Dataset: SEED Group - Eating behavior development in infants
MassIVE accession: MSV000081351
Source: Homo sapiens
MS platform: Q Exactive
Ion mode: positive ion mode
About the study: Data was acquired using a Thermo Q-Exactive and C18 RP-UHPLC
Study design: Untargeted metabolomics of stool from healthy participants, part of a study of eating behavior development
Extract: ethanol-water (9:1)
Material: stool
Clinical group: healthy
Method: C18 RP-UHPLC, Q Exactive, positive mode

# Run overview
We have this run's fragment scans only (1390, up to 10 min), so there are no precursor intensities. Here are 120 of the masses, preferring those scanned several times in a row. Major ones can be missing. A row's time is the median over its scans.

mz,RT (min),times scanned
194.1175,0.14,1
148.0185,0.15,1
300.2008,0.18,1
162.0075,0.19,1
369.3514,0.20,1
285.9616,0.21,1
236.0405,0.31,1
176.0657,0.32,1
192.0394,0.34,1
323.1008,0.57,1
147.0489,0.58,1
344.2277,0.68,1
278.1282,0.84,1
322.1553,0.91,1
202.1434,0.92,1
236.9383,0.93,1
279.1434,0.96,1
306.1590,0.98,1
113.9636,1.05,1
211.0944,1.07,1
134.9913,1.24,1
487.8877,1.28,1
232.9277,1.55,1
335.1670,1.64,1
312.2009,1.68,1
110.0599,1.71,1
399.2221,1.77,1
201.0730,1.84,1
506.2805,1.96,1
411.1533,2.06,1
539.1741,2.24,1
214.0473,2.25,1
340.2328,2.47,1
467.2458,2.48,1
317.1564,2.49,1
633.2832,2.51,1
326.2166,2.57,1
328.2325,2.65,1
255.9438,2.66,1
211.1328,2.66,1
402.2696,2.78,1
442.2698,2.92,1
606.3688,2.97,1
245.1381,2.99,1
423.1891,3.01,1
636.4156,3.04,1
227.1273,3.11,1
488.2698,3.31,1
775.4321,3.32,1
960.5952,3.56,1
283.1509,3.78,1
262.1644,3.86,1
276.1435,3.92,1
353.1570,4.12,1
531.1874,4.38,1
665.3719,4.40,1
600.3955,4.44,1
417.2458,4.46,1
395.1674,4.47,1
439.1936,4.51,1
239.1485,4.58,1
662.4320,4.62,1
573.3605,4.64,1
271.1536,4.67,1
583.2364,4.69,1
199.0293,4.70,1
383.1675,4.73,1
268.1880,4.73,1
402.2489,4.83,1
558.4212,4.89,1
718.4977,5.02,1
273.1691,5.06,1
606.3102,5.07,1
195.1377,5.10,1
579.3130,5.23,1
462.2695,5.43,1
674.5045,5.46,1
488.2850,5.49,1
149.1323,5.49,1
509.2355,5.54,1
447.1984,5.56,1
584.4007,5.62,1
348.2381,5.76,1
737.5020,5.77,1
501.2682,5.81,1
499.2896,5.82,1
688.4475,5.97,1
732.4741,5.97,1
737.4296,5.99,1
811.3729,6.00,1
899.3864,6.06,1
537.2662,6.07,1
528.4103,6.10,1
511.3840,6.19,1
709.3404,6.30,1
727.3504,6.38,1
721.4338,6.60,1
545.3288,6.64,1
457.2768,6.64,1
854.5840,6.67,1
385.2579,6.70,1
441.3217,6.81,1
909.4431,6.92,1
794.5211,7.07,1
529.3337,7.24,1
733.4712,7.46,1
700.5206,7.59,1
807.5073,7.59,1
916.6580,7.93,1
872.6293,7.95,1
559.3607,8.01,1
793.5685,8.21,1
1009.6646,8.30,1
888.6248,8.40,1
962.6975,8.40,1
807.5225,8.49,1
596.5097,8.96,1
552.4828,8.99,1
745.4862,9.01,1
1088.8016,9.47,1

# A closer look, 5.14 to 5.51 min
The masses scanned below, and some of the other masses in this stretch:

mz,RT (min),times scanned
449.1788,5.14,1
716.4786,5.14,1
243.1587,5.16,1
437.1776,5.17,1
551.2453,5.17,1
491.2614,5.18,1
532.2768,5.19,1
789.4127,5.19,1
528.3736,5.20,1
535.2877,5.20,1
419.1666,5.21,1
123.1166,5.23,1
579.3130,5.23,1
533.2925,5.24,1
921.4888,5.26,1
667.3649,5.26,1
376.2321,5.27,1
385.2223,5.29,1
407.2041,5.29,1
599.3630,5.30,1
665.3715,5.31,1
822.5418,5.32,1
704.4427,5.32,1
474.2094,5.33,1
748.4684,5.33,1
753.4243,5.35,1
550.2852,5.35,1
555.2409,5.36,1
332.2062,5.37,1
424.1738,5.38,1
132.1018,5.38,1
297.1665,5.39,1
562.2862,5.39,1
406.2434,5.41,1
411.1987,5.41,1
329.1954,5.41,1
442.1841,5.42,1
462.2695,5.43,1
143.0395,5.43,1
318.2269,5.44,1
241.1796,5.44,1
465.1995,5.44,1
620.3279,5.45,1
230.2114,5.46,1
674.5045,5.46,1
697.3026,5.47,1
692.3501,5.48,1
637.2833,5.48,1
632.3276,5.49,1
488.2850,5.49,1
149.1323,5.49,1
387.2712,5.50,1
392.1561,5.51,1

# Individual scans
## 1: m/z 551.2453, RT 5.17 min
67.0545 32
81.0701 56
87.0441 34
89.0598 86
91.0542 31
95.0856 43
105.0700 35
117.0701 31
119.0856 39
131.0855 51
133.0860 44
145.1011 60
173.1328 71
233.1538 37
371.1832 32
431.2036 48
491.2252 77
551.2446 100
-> Assigned ions: 491.2252 C24H36NaO9+, 89.0598 C4H9O2+. Best ion formula, uncertain: C26H40NaO11+. Estimated probability 0.56.

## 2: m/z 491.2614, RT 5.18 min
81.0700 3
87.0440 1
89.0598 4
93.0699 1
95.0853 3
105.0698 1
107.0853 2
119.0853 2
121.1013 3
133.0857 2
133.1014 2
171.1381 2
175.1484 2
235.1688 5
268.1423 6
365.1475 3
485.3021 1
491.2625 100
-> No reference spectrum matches. Ranked ion formulas (unconfirmed): C25H40NaO8+, score 0.19. Fragments with one fitting formula: 171.1381 C10H19O2+, 121.1013 C9H13+, 95.0853 C7H11+, 89.0598 C4H9O2+, 81.0700 C6H9+. Often a marker: 89.0598 (polyethylene glycol unit); isomers are possible.

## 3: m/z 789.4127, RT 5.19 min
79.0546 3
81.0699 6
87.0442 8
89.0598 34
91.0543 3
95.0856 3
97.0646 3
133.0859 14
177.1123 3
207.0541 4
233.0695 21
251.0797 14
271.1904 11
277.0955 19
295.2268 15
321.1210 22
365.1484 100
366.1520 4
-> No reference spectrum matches. Formula: undetermined. Fragments with one fitting formula: 89.0598 C4H9O2+, 87.0442 C4H7O2+, 81.0699 C6H9+. Often a marker: 89.0598 (polyethylene glycol unit); isomers are possible.

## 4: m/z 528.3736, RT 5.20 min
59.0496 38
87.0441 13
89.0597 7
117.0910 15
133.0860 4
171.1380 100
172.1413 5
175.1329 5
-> [M+NH4]+ of C25H50O10; best candidate, uncertain: CCCCCCCC(=O)OCCOCCOCCOCCOCCOCCOCCOCCOC. Estimated probability 0.53.
Ranked candidates for C25H50O10 [M+NH4]+: CCCCCCCC(=O)OCCOCCOCCOCCOCCOCCOCCOCCOC (53%); other (47%)

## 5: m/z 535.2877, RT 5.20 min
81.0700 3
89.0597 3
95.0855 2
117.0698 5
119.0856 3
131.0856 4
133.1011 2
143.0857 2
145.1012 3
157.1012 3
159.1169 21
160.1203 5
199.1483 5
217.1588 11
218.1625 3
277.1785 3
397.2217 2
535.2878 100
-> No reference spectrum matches. Formula: undetermined. Fragments with one fitting formula: 159.1169 C12H15+, 157.1012 C12H13+, 131.0856 C10H11+, 117.0698 C9H9+, 89.0597 C4H9O2+. Often a marker: 89.0597 (polyethylene glycol unit); isomers are possible.

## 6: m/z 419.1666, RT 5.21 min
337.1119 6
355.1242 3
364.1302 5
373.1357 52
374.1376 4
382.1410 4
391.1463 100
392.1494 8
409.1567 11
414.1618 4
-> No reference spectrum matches. Formula: undetermined.

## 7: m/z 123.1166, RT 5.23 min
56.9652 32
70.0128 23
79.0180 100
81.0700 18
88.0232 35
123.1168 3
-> Best ion formula, uncertain: C9H15+. Much of the strong signal is not assigned to this ion.

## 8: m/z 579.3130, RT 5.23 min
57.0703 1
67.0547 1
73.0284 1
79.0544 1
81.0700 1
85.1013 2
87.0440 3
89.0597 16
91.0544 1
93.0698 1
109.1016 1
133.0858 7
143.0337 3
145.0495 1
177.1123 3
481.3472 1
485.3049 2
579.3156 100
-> Best ion formula, uncertain: C26H52KO11+. This ion alone may not settle the call. Estimated probability 0.61.

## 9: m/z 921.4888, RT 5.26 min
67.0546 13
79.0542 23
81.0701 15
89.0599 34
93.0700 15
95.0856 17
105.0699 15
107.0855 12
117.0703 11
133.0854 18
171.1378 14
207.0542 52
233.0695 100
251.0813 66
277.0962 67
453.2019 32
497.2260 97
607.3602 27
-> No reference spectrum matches. Formula: undetermined. Fragments with one fitting formula: 95.0856 C7H11+, 93.0700 C7H9+, 89.0599 C4H9O2+, 81.0701 C6H9+, 79.0542 C6H7+. Often a marker: 89.0599 (polyethylene glycol unit); isomers are possible.

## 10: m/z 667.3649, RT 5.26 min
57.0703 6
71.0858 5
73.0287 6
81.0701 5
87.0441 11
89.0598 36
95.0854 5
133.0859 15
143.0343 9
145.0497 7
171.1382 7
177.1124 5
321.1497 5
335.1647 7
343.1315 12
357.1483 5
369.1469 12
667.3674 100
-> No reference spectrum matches. Formula: undetermined. Fragments with one fitting formula: 171.1382 C10H19O2+, 145.0497 C6H9O4+, 89.0598 C4H9O2+, 87.0441 C4H7O2+, 73.0287 C3H5O2+. Often a marker: 89.0598 (polyethylene glycol unit); isomers are possible.

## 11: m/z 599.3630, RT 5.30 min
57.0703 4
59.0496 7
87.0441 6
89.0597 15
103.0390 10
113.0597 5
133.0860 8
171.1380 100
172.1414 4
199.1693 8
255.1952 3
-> Peaks explained: 171.1380 C10H19O2+, 103.0390 C4H7O3+, 89.0597 C4H9O2+. Composition C28H55O13+; not identified further. Estimated probability 0.97.

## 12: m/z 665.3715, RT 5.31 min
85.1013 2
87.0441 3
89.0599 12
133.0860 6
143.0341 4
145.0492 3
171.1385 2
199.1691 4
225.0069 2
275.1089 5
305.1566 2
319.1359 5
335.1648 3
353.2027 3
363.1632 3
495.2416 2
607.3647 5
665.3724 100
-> C30H58NaO14+; most likely C30H58O14 as [M+Na]+. No structure assigned. This scan alone may not settle the call. Estimated probability 0.89.
Ranked candidates for C30H58O14 [M+Na]+: CCCCCCCC(=O)OCCOCCOCCOCCOCCOCCOCCOCCOCCOCCOCC(=O)O (26%); CCCCC(CC)C(=O)OCCOCCOCCOCCOCCOCCOCCOCCOCCOCCOCC(=O)O (8%); other (66%)

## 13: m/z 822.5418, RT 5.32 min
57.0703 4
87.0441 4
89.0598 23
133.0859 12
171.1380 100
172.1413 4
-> Fragments: 171.1380 C10H19O2+, 89.0598 C4H9O2+, 57.0703 C4H9+. [M+NH4]+ of C38H76O17, probably CCCCCCCC(=O)OCCOCCOCCOCCOCCOCCOCCOCCOCCOCCOCCOCCOCCOCCOCCO. Estimated probability 0.73. Likely class: Fatty Acyls.
Ranked candidates for C38H76O17 [M+NH4]+: CCCCCCCC(=O)OCCOCCOCCOCCOCCOCCOCCOCCOCCOCCOCCOCCOCCOCCOCCO (73%); CCCCC(CC)C(=O)OCCOCCOCCOCCOCCOCCOCCOCCOCCOCCOCCOCCOCCOCCOCCO (4%); other (23%)

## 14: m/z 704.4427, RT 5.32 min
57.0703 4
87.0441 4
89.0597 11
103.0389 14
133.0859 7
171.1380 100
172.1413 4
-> [M+NH4]+ of C32H62O15; best candidate, uncertain: CCCCCCCC(=O)OCCOCCOCCOCCOCCOCCOCCOCCOCCOCCOCCOCC(=O)O. Estimated probability 0.54. Likely class: Carboxylic acids and derivatives.
Ranked candidates for C32H62O15 [M+NH4]+: CCCCCCCC(=O)OCCOCCOCCOCCOCCOCCOCCOCCOCCOCCOCCOCC(=O)O (54%); CCCCCCCC(=O)OCCOC(=O)COCCOCCOCCOCCOCCOCCOCCOCCOCCOCCO (in silico) (3%); other (43%)

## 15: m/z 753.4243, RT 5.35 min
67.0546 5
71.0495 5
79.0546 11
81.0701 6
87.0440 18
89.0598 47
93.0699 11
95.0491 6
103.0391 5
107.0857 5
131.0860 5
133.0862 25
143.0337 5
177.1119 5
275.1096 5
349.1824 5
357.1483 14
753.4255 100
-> Fragment formulas: 357.1483 C24H21O3+, 89.0598 C4H9O2+, 87.0440 C4H7O2+, 79.0546 C6H7+. C34H66NaO16+; most likely C34H66O16 as [M+Na]+. No structure assigned. Estimated probability 0.80.
Ranked candidates for C34H66O16 [M+Na]+: CCCCCCCC(=O)OCCOCCOCCOCCOCCOCCOCCOCCOCCOCCOCCOCCOCC(=O)O (41%); CCCCC(CC)C(=O)OCCOCCOCCOCCOCCOCCOCCOCCOCCOCCOCCOCCOCC(=O)O (9%); other (50%)

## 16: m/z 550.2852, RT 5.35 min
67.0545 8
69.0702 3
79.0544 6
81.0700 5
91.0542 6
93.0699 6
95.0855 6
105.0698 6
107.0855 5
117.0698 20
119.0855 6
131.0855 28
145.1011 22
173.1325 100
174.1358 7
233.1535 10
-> Assigned product ions: 173.1325 C13H17+, 145.1011 C11H13+, 131.0855 C10H11+, 117.0698 C9H9+. C25H44NO12+; most likely C25H40O12 as [M+NH4]+. No structure assigned. Estimated probability 0.79.

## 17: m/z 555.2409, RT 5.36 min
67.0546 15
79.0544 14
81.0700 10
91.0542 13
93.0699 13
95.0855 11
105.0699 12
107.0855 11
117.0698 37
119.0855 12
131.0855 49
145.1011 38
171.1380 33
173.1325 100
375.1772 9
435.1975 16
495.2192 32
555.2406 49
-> Appears at about the same time as scan 16, and the two masses fit one molecule, C25H40O12, as [M+NH4]+ there and [M+Na]+ here. That would make the ion C25H40NaO12+.

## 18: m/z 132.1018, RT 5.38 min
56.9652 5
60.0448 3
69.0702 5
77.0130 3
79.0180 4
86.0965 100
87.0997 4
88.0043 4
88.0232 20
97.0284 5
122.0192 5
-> Tentatively Leucine, CC(C)CC(N)C(=O)O or a related isomer (C6H13NO2, [M+H]+). Estimated probability 0.50. Likely class: Carboxylic acids and derivatives.

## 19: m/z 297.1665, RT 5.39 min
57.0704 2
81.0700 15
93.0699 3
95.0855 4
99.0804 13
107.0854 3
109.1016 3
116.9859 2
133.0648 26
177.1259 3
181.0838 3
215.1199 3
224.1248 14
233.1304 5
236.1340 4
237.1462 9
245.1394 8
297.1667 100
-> Best ion formula, uncertain: C14H26NaO5+. This ion alone may not settle the call. Estimated probability 0.75.

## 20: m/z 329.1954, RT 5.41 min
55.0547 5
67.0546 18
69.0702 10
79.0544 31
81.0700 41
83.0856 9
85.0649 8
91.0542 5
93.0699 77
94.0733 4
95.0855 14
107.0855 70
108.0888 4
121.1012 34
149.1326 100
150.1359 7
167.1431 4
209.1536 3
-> C17H29O6+; most likely C17H28O6 as [M+H]+. No structure assigned. Estimated probability 0.87. Likely class: Carboxylic acids and derivatives.

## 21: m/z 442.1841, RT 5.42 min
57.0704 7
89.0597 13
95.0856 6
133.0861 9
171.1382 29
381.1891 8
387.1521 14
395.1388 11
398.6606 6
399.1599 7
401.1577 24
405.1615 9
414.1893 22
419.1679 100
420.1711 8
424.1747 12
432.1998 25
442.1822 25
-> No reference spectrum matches. Formula: undetermined. Neutral losses: H2O to 424.1747, CO to 414.1893. Fragments with one fitting formula: 171.1382 C10H19O2+, 95.0856 C7H11+, 89.0597 C4H9O2+, 57.0704 C4H9+.

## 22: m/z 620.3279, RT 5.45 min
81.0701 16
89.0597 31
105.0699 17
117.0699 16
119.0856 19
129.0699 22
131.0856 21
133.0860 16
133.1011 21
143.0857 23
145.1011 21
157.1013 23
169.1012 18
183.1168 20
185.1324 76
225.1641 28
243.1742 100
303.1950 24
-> Assigned product ions: 243.1742 C17H23O+, 225.1641 C17H21+, 185.1324 C14H17+, 89.0597 C4H9O2+. C29H50NO13+; most likely C29H46O13 as [M+NH4]+. No structure assigned. Estimated probability 0.99.

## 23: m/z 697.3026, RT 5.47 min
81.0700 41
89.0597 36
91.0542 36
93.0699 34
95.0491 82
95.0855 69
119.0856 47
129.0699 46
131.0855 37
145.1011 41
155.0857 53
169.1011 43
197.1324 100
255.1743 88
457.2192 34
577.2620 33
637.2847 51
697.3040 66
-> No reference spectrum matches. Ranked ion formulas (unconfirmed): C27H54O18P+, score 0.12. Fragments with one fitting formula: 155.0857 C12H11+, 129.0699 C10H9+, 119.0856 C9H11+, 95.0855 C7H11+, 95.0491 C6H7O+.

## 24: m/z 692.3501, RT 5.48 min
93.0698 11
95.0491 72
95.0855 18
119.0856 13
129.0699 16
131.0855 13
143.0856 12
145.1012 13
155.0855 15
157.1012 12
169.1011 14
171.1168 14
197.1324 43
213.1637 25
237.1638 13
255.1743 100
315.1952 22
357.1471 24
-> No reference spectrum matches. Ranked ion formulas (unconfirmed): C32H54NO15+, score 0.24. Fragments with one fitting formula: 169.1011 C13H13+, 155.0855 C12H11+, 129.0699 C10H9+, 95.0855 C7H11+, 95.0491 C6H7O+.

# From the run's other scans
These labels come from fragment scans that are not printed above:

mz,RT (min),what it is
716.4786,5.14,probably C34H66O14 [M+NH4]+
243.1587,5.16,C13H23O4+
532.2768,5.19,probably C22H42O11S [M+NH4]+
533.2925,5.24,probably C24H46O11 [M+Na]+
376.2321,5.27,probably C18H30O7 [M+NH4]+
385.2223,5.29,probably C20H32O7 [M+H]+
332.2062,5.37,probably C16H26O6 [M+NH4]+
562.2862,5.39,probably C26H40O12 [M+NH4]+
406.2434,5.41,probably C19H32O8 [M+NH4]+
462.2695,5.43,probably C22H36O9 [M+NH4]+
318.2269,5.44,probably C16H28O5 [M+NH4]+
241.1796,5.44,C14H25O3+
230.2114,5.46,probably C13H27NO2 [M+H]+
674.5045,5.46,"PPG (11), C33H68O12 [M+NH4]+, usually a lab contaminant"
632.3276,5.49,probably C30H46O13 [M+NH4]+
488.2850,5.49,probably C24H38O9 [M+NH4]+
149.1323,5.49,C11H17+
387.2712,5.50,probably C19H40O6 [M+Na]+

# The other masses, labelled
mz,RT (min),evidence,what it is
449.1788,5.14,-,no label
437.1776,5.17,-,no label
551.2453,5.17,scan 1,tentatively C26H40NaO11+
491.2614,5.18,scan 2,no label
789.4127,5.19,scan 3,no label
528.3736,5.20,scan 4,"tentatively CCCCCCCC(=O)OCCOCCOCCOCCOCCOCCOCCOCCOC, C25H50O10 [M+NH4]+, usually a lab contaminant"
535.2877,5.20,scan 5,no label
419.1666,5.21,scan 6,no label
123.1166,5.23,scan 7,tentatively C9H15+ (the spectrum may be mixed)
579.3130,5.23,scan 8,tentatively C26H52KO11+
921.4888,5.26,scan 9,no label
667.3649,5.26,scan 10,no label
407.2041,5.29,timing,probably [M+Na]+ of the molecule that gives 385.2223 (C20H32O7)
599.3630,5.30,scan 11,C28H55O13+
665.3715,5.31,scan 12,probably C30H58O14 [M+Na]+
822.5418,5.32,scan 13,"likely CCCCCCCC(=O)OCCOCCOCCOCCOCCOCCOCCOCCOCCOCCOCCOCCOCCOCCOCCO, C38H76O17 [M+NH4]+, usually a lab contaminant"
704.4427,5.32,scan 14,"tentatively CCCCCCCC(=O)OCCOCCOCCOCCOCCOCCOCCOCCOCCOCCOCCOCC(=O)O, C32H62O15 [M+NH4]+, usually a lab contaminant"
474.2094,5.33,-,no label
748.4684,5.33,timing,probably [M+NH4]+ of the molecule that gives 753.4243 (C34H66O16)
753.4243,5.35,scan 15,probably C34H66O16 [M+Na]+
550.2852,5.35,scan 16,probably C25H40O12 [M+NH4]+
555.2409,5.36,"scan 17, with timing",probably [M+Na]+ of the molecule that gives 550.2852 (C25H40O12)
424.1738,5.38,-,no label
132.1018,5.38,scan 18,"tentatively Leucine or an isomer, C6H13NO2 [M+H]+"
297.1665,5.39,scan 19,tentatively C14H26NaO5+
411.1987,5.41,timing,probably [M+Na]+ of the molecule that gives 406.2434 (C19H32O8)
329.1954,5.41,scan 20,probably C17H28O6 [M+H]+
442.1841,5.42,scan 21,no label
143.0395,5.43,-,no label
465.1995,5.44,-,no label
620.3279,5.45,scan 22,probably C29H46O13 [M+NH4]+
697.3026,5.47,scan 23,no label
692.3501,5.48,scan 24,no label
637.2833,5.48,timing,probably [M+Na]+ of the molecule that gives 632.3276 (C30H46O13)
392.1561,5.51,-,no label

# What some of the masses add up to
- At 5.29 min, 2 masses probably come from one molecule, C20H32O7: 385.2223 [M+H]+ and 407.2041 [M+Na]+.
- At 5.35 min, 2 masses probably come from one molecule, C34H66O16: 753.4243 [M+Na]+ and 748.4684 [M+NH4]+.
- At 5.35 min, 2 masses probably come from one molecule, C25H40O12: 550.2852 [M+NH4]+ and 555.2409 [M+Na]+.
- At 5.41 min, 2 masses probably come from one molecule, C19H32O8: 406.2434 [M+NH4]+ and 411.1987 [M+Na]+.
- At 5.49 min, 2 masses probably come from one molecule, C30H46O13: 632.3276 [M+NH4]+ and 637.2833 [M+Na]+.